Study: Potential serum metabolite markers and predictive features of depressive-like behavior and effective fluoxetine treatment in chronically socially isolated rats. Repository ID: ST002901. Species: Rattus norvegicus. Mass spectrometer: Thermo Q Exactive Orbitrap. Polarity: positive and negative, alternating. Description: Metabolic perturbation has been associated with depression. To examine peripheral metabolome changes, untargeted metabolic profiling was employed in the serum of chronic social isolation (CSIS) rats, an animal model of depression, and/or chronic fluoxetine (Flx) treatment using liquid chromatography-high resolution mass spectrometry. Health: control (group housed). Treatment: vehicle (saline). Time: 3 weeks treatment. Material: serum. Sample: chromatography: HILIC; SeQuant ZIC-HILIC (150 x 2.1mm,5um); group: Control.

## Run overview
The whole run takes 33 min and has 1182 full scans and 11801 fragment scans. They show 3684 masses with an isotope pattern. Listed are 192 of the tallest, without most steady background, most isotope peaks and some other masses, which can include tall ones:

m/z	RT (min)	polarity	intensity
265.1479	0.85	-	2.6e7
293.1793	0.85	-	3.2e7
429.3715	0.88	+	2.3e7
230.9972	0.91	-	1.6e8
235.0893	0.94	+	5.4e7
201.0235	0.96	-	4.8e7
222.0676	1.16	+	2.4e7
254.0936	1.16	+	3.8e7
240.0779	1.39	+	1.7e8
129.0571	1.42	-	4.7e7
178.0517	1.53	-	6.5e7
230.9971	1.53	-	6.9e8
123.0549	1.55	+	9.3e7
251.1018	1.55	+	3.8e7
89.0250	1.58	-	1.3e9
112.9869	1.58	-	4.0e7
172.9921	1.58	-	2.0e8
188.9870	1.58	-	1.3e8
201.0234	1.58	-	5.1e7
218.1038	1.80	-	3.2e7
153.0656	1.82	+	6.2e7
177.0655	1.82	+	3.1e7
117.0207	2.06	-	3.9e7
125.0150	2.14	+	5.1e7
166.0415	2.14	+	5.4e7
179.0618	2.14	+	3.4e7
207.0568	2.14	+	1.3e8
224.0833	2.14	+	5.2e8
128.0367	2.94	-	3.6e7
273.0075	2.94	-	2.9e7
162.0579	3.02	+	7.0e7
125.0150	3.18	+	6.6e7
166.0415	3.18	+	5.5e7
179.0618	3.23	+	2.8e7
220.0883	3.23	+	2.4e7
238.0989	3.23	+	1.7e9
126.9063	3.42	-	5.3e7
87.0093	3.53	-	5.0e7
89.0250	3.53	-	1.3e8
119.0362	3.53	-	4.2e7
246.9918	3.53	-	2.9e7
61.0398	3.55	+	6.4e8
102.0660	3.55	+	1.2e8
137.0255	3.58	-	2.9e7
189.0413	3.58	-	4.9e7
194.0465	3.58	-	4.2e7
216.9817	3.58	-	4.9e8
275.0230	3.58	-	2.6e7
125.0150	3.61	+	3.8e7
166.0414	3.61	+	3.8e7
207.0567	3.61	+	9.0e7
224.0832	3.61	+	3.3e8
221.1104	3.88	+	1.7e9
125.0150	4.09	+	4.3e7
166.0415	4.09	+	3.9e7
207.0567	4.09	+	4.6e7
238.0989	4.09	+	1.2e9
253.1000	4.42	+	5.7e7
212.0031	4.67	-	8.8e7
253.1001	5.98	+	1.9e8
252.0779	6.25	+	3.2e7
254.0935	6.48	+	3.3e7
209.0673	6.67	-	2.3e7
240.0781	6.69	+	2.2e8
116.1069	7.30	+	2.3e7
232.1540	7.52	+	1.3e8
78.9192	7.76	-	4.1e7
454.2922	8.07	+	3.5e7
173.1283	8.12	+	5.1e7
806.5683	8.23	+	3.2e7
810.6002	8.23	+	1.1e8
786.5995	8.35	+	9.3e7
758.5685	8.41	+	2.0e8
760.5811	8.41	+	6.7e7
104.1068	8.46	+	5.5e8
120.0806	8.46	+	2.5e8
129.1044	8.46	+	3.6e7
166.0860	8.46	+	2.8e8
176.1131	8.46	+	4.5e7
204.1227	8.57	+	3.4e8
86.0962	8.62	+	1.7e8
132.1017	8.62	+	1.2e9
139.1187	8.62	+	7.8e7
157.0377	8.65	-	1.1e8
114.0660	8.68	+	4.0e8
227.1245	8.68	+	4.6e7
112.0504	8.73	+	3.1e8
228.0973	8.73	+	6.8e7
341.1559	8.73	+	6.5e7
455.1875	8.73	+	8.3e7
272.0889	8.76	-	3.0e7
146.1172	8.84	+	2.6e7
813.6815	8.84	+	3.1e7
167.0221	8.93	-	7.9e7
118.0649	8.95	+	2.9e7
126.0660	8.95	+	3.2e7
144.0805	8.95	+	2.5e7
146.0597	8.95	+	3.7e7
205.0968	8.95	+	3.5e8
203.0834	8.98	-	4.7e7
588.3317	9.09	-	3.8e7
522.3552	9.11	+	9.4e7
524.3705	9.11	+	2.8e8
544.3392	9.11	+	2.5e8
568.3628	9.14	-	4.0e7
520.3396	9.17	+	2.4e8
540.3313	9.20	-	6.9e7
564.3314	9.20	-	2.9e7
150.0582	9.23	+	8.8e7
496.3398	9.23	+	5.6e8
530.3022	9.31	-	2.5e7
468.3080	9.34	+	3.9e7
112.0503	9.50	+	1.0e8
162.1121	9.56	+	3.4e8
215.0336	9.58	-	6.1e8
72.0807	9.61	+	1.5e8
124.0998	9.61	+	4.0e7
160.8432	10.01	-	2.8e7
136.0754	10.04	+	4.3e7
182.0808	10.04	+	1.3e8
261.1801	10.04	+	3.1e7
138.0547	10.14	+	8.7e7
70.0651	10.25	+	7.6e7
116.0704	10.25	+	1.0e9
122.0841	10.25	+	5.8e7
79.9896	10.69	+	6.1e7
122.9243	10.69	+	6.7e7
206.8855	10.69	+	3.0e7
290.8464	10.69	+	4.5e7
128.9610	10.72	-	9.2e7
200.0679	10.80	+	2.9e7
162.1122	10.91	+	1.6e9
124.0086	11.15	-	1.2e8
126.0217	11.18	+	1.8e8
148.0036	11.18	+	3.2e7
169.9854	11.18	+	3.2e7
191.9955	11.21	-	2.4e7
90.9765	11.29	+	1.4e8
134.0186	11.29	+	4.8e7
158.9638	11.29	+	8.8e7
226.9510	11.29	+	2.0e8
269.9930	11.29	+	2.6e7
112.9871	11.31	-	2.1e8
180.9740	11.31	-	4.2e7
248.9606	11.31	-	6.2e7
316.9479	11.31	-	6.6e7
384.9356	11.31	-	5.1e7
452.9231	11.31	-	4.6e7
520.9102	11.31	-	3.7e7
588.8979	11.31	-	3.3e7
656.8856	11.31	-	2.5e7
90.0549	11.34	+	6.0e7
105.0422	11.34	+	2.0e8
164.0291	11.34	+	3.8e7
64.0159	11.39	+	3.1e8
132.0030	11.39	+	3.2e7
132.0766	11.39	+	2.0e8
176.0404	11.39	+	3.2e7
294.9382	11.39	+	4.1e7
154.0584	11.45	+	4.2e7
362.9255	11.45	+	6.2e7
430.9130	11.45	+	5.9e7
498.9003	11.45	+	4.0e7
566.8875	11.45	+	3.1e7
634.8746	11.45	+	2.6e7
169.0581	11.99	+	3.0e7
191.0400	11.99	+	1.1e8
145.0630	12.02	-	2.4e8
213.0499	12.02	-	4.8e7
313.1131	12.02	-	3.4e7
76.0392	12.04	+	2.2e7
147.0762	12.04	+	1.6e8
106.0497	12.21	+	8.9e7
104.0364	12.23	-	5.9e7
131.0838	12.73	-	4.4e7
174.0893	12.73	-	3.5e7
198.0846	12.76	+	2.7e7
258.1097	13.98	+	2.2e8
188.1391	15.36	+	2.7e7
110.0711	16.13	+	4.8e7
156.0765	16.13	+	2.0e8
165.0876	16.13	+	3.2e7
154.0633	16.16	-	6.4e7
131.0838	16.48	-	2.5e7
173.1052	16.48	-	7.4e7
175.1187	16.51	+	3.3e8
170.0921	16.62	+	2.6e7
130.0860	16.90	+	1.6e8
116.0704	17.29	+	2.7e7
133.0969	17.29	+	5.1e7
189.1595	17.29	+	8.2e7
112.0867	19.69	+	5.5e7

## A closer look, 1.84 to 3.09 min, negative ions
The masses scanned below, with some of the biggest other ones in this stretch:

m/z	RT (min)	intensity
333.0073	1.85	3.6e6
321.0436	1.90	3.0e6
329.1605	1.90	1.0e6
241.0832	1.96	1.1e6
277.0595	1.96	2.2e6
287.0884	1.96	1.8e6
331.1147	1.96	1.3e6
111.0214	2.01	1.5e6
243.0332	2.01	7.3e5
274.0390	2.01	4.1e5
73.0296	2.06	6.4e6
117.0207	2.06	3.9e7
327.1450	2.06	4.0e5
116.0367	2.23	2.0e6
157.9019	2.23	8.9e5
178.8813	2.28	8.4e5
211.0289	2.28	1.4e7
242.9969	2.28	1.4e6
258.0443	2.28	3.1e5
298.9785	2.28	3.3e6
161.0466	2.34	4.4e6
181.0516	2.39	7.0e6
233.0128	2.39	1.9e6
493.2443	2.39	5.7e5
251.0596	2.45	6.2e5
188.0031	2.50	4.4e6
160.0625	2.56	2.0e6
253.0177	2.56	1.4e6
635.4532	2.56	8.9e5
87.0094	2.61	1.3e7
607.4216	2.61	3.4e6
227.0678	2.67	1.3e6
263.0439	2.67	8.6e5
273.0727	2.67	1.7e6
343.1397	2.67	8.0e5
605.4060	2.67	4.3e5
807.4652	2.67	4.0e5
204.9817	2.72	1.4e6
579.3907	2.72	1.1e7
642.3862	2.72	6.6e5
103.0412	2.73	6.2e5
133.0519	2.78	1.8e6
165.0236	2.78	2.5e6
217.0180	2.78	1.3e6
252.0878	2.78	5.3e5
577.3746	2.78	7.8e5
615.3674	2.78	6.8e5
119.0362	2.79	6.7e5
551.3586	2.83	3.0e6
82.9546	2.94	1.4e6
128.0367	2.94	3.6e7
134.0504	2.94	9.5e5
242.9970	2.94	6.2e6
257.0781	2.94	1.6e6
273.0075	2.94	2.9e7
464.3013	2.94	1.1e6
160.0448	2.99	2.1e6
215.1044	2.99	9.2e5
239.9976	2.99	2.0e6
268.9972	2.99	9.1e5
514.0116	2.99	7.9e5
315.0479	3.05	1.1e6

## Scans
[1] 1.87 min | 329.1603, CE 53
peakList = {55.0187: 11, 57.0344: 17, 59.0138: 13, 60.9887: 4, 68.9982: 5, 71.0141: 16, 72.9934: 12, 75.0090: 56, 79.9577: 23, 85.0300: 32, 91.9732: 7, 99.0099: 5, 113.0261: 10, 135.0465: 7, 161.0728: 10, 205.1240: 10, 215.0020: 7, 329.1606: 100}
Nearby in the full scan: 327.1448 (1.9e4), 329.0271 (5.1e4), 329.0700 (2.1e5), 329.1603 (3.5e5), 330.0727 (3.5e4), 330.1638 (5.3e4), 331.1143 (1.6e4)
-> Likely formula C16H26O7 ([M-H]-, ion C16H25O7-).
Ranked candidates for C16H26O7 [M-H]-:
- 29% CC1(C)C2CCC1(C)C(OC1OC(C(=O)O)C(O)C(O)C1O)C2
- 71% something else
Peaks:
- 55.0187: C3H3O-
- 57.0344: C3H5O-
- 59.0138: C2H3O2-
- 68.9982: C3HO2-
- 71.0141: C3H3O2-
- 72.9934: C2HO3-
- 75.0090: C2H3O3-
- 85.0300: C4H5O2-
- 99.0099: C4H3O3-
- 135.0465: C8H7O2-
- 205.1240: C13H17O2-
- 329.1606: C16H25O7- precursor

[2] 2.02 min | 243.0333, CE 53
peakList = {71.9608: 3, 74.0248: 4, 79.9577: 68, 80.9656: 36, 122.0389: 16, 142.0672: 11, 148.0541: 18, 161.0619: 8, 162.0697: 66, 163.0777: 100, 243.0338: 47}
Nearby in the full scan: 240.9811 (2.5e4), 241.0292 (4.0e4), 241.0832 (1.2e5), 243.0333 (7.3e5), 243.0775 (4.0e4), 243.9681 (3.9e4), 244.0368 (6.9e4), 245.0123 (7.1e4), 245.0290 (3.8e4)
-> Composition C10H11O5S-; not identified further. Class: Organic sulfuric acids and derivatives.
Peaks:
- 80.9656: HO3S-
- 148.0541: C9H8O2-•
- 161.0619: C10H9O2- loss of H2O3S
- 162.0697: C10H10O2-•
- 163.0777: C10H11O2- loss of SO3
- 243.0338: C10H11O5S- precursor

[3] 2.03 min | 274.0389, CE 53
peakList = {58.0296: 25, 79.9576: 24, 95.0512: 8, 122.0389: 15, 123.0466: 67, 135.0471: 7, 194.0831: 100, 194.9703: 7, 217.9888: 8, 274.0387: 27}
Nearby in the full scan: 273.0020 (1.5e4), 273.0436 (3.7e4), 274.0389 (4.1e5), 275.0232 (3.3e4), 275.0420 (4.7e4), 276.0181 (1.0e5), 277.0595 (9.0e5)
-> Likely formula C10H13NO6S ([M-H]-, ion C10H12NO6S-).
Ranked candidates for C10H13NO6S [M-H]-:
- 6% CC(=O)NCCc1ccc(OS(=O)(=O)O)c(O)c1 (in silico)
- 5% CC(=O)NCCc1ccc(O)c(OS(=O)(=O)O)c1 (in silico)
- 89% something else
Peaks:
- 58.0296: C2H4NO-
- 95.0512: C6H7O-
- 194.0831: C10H12NO3- loss of SO3
- 274.0387: C10H12NO6S- precursor

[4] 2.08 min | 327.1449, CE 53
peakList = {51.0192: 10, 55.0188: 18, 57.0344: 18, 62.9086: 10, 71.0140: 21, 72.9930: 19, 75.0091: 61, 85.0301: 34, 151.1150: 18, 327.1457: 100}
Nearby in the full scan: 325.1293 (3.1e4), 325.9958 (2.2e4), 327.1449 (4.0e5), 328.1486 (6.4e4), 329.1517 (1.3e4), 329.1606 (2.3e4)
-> Likely formula C16H24O7 ([M-H]-, ion C16H23O7-).
Peaks:
- 55.0188: C3H3O-
- 57.0344: C3H5O-
- 71.0140: C3H3O2-
- 72.9930: C2HO3-
- 75.0091: C2H3O3-
- 85.0301: C4H5O2-
- 327.1457: C16H23O7- precursor

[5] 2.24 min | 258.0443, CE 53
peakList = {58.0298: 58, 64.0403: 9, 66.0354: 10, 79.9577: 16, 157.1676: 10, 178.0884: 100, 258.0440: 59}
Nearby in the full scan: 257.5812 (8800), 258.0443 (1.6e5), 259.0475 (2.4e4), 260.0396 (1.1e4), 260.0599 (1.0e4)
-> Likely [4-(2-acetamidoethyl)phenyl] hydrogen sulfate, CC(=O)NCCc1ccc(OS(=O)(=O)O)cc1 (C10H13NO5S, [M-H]-).
Ranked candidates for C10H13NO5S [M-H]-:
- 74% [4-(2-acetamidoethyl)phenyl] hydrogen sulfate, CC(=O)NCCc1ccc(OS(=O)(=O)O)cc1
- 26% something else
Peaks:
- 58.0298: C2H4NO-
- 64.0403: CH6NO2-
- 66.0354: C4H4N-
- 178.0884: C10H12NO2- (*Oc1ccc(CCNC(C)=O)cc1)
- 258.0440: C10H12NO5S- precursor

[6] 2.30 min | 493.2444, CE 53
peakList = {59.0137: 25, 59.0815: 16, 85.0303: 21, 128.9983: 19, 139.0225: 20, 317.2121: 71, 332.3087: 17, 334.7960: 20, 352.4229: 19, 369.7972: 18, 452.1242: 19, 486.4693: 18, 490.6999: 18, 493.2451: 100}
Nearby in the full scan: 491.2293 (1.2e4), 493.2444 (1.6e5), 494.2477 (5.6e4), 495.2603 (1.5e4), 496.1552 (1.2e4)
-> No confident formula. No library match.

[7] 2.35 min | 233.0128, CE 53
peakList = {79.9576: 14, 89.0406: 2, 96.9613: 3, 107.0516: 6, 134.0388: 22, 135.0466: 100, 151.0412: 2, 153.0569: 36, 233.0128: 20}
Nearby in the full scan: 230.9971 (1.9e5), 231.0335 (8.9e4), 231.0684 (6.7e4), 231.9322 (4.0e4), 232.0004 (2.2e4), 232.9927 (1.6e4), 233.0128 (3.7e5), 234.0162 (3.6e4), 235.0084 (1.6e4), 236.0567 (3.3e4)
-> Likely formula C8H10O6S ([M-H]-, ion C8H9O6S-).
Ranked candidates for C8H10O6S [M-H]-:
- 13% CC(O)c1ccc(O)c(OS(=O)(=O)O)c1 (in silico)
- 4% CC(O)c1ccc(OS(=O)(=O)O)c(O)c1 (in silico)
- 83% something else
Peaks:
- 107.0516: C7H7O-
- 134.0388: C8H6O2-•
- 135.0466: C8H7O2- loss of H2O4S
- 153.0569: C8H9O3- loss of SO3
- 233.0128: C8H9O6S- precursor

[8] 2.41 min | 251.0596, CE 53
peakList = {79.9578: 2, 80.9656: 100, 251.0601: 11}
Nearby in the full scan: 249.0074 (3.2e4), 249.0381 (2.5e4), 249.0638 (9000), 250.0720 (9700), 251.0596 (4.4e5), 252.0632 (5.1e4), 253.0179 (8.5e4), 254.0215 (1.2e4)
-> Likely formula C9H16O6S ([M-H]-, ion C9H15O6S-).
Peaks:
- 80.9656: HO3S-
- 251.0601: C9H15O6S- precursor

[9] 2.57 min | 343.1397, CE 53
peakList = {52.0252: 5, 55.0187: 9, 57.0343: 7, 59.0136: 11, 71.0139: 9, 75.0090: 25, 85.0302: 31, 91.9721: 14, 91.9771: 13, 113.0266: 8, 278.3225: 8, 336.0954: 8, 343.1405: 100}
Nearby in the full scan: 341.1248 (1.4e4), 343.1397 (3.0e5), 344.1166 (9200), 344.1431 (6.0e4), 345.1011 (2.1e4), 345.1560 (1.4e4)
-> Likely formula C16H24O8 ([M-H]-, ion C16H23O8-).
Peaks:
- 55.0187: C3H3O-
- 57.0343: C3H5O-
- 59.0136: C2H3O2-
- 71.0139: C3H3O2-
- 75.0090: C2H3O3-
- 85.0302: C4H5O2-
- 343.1405: C16H23O8- precursor

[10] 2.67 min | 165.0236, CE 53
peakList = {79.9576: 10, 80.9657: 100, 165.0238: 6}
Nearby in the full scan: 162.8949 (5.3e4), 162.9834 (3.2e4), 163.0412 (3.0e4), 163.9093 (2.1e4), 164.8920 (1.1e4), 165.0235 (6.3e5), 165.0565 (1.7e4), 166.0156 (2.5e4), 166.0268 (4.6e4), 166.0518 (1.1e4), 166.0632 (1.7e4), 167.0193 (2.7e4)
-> Likely formula C5H10O4S ([M-H]-, ion C5H9O4S-).
Peaks:
- 80.9657: HO3S- loss of C5H8O
- 165.0238: C5H9O4S- precursor

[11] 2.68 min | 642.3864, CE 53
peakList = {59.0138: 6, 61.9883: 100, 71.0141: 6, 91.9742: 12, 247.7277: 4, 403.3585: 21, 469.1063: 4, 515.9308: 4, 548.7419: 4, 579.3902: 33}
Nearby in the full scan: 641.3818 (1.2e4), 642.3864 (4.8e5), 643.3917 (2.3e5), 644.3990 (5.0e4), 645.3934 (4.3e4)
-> Formula candidates: C33H56NO11-, score 0.52. Under C33H56NO11-: peaks explained: 403.3585 C27H47O2-, 71.0141 C3H3O2-, 59.0138 C2H3O2-. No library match.

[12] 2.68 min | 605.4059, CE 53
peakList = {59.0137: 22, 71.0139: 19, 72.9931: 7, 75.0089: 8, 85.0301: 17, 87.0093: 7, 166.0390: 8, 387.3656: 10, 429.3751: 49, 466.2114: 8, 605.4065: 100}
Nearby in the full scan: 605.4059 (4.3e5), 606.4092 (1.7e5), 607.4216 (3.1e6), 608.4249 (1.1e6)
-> Ion formula probably C35H57O8-.
Peaks:
- 59.0137: C2H3O2-
- 71.0139: C3H3O2-
- 72.9931: C2HO3-
- 75.0089: C2H3O3-
- 85.0301: C4H5O2-
- 87.0093: C3H3O3-
- 387.3656: C27H47O-
- 429.3751: C29H49O2-
- 605.4065: C35H57O8- precursor

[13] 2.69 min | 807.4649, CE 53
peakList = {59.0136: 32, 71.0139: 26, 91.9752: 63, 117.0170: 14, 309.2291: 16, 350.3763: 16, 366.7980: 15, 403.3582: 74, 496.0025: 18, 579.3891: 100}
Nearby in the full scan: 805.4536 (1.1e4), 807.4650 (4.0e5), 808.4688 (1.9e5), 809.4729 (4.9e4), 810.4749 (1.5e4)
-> No confident formula. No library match.

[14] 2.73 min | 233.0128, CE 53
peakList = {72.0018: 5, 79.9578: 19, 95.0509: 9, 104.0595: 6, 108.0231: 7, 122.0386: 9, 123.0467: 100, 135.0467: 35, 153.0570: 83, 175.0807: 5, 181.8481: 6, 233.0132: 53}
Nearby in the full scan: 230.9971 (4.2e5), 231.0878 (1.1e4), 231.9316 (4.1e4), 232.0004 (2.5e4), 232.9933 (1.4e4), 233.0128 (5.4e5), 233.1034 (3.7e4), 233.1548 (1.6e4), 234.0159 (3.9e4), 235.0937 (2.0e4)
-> Likely formula C8H10O6S ([M-H]-, ion C8H9O6S-).

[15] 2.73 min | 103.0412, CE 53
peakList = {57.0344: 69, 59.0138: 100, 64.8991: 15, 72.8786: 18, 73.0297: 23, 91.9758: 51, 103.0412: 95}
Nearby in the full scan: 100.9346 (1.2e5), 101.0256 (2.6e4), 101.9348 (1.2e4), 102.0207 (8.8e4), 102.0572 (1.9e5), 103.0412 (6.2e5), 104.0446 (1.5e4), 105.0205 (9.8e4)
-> No confident formula. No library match.

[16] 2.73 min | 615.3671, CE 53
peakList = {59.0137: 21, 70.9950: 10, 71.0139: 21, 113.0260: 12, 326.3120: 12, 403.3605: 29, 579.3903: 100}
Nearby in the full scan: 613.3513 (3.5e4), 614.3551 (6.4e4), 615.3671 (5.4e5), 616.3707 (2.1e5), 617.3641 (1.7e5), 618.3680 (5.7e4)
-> Likely formula C33H56O8 ([M+Cl]-, ion C33H56ClO8-). Another ion of the same compound would help confirm this.
Peaks:
- 59.0137: C2H3O2-
- 71.0139: C3H3O2-
- 403.3605: C27H47O2-
- 579.3903: C33H55O8- loss of HCl

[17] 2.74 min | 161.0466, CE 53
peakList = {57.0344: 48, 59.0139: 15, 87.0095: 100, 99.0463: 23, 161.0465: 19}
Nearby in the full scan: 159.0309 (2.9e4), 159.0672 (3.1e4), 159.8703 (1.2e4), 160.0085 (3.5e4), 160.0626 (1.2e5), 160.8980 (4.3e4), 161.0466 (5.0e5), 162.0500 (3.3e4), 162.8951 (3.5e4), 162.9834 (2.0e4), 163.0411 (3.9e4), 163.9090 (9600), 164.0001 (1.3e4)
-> Ion formula probably C6H9O5-.
Peaks:
- 57.0344: C3H5O-
- 59.0139: C2H3O2-
- 87.0095: C3H3O3- loss of C3H6O2
- 99.0463: C5H7O2- loss of CH2O3
- 161.0465: C6H9O5- precursor

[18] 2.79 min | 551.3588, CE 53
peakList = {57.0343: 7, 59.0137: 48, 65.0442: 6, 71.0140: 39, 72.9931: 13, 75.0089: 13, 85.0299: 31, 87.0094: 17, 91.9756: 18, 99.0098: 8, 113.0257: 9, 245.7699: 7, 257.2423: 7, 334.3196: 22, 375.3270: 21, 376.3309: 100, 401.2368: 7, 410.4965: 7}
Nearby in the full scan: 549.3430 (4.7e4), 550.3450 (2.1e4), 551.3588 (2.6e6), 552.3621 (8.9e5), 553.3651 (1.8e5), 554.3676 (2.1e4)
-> Ion formula probably C31H51O8-.
Peaks:
- 57.0343: C3H5O-
- 59.0137: C2H3O2-
- 71.0140: C3H3O2-
- 72.9931: C2HO3-
- 75.0089: C2H3O3-
- 85.0299: C4H5O2-
- 87.0094: C3H3O3-
- 99.0098: C4H3O3-
- 113.0257: C5H5O3-
- 375.3270: C25H43O2-

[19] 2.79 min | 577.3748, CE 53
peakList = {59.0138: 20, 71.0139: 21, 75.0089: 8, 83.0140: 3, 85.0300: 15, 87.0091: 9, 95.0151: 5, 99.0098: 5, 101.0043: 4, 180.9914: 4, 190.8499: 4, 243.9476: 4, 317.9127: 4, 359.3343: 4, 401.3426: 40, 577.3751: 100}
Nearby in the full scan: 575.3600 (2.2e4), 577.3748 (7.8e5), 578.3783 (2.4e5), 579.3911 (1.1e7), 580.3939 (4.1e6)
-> Ion formula probably C33H53O8-. This scan alone may not settle the call.
Peaks:
- 59.0138: C2H3O2-
- 71.0139: C3H3O2-
- 75.0089: C2H3O3-
- 83.0140: C4H3O2-
- 85.0300: C4H5O2-
- 87.0091: C3H3O3-
- 95.0151: C5H3O2-
- 99.0098: C4H3O3-
- 359.3343: C25H43O-
- 401.3426: C27H45O2-
- 577.3751: C33H53O8- precursor

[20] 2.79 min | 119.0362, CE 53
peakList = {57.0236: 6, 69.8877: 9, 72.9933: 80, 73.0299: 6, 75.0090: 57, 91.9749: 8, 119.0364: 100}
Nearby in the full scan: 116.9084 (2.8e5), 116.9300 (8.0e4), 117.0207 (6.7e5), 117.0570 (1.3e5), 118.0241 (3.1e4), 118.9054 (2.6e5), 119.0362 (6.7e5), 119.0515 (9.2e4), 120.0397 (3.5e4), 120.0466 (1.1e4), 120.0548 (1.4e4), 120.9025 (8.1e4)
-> No confident formula. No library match.

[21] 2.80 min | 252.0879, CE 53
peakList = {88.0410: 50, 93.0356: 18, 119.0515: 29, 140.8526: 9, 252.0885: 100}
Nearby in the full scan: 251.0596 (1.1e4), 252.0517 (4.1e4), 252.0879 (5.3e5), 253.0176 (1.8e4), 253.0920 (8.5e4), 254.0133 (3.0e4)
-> Likely formula C12H15NO5 ([M-H]-, ion C12H14NO5-). Class: Carboxylic acids and derivatives.
Ranked candidates for C12H15NO5 [M-H]-:
- 12% 1-carboxyethyltyrosine, CC(NC(Cc1ccc(O)cc1)C(=O)O)C(=O)O
- 8% COCC(=O)NC(Cc1ccc(O)cc1)C(=O)O
- 80% something else
Peaks:
- 88.0410: C3H6NO2-
- 93.0356: C6H5O-
- 119.0515: C8H7O-
- 252.0885: C12H14NO5- precursor

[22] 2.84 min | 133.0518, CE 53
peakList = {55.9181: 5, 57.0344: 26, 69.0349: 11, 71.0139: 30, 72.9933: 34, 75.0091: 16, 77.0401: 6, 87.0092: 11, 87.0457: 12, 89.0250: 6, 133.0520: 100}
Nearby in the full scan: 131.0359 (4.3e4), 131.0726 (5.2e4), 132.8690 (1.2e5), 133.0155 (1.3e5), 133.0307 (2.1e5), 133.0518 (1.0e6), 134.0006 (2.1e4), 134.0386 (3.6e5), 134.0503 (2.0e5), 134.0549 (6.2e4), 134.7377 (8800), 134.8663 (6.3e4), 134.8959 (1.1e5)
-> Losses from the precursor: CH2O2 to 87.0457. No confident formula. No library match.

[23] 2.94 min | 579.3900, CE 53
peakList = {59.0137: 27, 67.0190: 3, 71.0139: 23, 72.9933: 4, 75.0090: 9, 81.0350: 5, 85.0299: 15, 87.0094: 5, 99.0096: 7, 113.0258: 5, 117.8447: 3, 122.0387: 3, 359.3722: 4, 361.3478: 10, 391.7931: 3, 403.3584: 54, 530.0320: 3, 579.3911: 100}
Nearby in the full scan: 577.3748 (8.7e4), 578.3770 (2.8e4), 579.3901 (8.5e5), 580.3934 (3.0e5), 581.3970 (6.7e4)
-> This mass peaks at the same time as that of scan 16, and the two masses fit one molecule, C33H56O8, as [M+Cl]- there and [M-H]- here. The ion is then C33H55O8-.
Ranked candidates for C33H56O8 [M-H]-:
- 19% CCCCCCCCCCCCCCCCCCCCCc1cc(O)cc(OC2OC(C(=O)O)C(O)C(O)C2O)c1 (in silico)
- 81% something else
Peaks:
- 59.0137: C2H3O2-
- 67.0190: C4H3O-
- 71.0139: C3H3O2-
- 72.9933: C2HO3-
- 75.0090: C2H3O3-
- 81.0350: C5H5O-
- 85.0299: C4H5O2-
- 87.0094: C3H3O3-
- 99.0096: C4H3O3-
- 361.3478: C25H45O-
- 403.3584: C27H47O2-
- 579.3911: C33H55O8- precursor

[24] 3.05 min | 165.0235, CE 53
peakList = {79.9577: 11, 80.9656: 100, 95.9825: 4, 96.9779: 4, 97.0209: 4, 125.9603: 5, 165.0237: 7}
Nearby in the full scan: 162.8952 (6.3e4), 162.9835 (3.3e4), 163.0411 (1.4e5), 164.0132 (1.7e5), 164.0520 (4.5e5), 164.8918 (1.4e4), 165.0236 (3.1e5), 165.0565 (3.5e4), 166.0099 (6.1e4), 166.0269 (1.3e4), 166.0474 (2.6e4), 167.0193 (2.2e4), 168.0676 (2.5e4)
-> Reads as inorganic or metal-containing ion.

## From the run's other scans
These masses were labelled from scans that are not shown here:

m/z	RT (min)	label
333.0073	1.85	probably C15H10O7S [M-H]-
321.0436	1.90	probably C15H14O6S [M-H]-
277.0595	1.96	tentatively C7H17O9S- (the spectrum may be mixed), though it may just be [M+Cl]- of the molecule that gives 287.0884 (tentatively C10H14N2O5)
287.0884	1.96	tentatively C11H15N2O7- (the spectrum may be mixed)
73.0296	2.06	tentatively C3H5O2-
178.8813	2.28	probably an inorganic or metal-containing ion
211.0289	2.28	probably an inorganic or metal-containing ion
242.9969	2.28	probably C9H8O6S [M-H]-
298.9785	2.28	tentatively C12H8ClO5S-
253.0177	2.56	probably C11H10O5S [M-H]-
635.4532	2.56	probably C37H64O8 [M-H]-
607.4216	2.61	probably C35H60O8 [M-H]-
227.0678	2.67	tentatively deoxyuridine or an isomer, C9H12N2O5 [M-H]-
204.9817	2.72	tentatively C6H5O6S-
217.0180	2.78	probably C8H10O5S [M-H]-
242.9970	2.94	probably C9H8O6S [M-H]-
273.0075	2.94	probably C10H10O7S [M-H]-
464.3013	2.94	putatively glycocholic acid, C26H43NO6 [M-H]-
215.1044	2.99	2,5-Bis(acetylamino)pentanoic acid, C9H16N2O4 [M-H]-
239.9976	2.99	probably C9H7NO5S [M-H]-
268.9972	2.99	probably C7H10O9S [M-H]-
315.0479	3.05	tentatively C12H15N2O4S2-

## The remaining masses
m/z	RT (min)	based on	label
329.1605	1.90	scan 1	probably C16H26O7 [M-H]-
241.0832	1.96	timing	probably [M-H]- of the molecule that gives 287.0884 (tentatively C10H14N2O5)
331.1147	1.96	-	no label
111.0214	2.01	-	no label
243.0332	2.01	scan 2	C10H11O5S-
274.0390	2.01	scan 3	probably C10H13NO6S [M-H]-
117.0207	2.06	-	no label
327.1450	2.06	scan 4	probably C16H24O7 [M-H]-
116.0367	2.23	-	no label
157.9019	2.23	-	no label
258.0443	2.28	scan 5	likely [4-(2-acetamidoethyl)phenyl] hydrogen sulfate, C10H13NO5S [M-H]-
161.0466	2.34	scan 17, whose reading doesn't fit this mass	no label
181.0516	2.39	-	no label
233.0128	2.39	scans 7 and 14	probably C8H10O6S [M-H]-
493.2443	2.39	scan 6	no label
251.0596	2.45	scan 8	probably C9H16O6S [M-H]-
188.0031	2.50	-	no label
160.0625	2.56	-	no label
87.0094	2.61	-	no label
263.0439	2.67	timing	probably [M+Cl]- of the molecule that gives 227.0678 (tentatively deoxyuridine or an isomer)
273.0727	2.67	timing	probably [M+HCOO]- of the molecule that gives 227.0678 (tentatively deoxyuridine or an isomer)
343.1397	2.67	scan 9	probably C16H24O8 [M-H]-
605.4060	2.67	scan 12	tentatively C35H57O8-
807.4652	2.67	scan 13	no label
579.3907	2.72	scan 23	probably C33H56O8 [M-H]-
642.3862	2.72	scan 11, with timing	probably [M+NO3]- of the molecule that gives 579.3907 (C33H56O8)
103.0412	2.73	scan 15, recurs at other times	no label (perhaps background, or a peak's tail)
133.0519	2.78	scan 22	no label
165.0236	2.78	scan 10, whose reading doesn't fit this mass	no label
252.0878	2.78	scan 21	probably C12H15NO5 [M-H]-
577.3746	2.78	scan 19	tentatively C33H53O8-
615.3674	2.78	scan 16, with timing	probably [M+Cl]- of the molecule that gives 579.3907 (C33H56O8)
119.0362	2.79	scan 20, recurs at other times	no label (perhaps background, or a peak's tail)
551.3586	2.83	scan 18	tentatively C31H51O8-
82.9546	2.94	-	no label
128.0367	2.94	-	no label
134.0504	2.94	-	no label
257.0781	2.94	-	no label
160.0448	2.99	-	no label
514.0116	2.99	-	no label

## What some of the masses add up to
- At 1.96 min, 2 masses probably come from one molecule, C10H14N2O5: 287.0884 [M+HCOO]- and 241.0832 [M-H]-.
- At 2.67 min, 3 masses probably come from one molecule, tentatively deoxyuridine or an isomer (C9H12N2O5): 227.0678 [M-H]-, 273.0727 [M+HCOO]- and 263.0439 [M+Cl]-.
- At 2.72 min, 3 masses probably come from one molecule, C33H56O8: 579.3907 [M-H]-, 615.3674 [M+Cl]- and 642.3862 [M+NO3]-.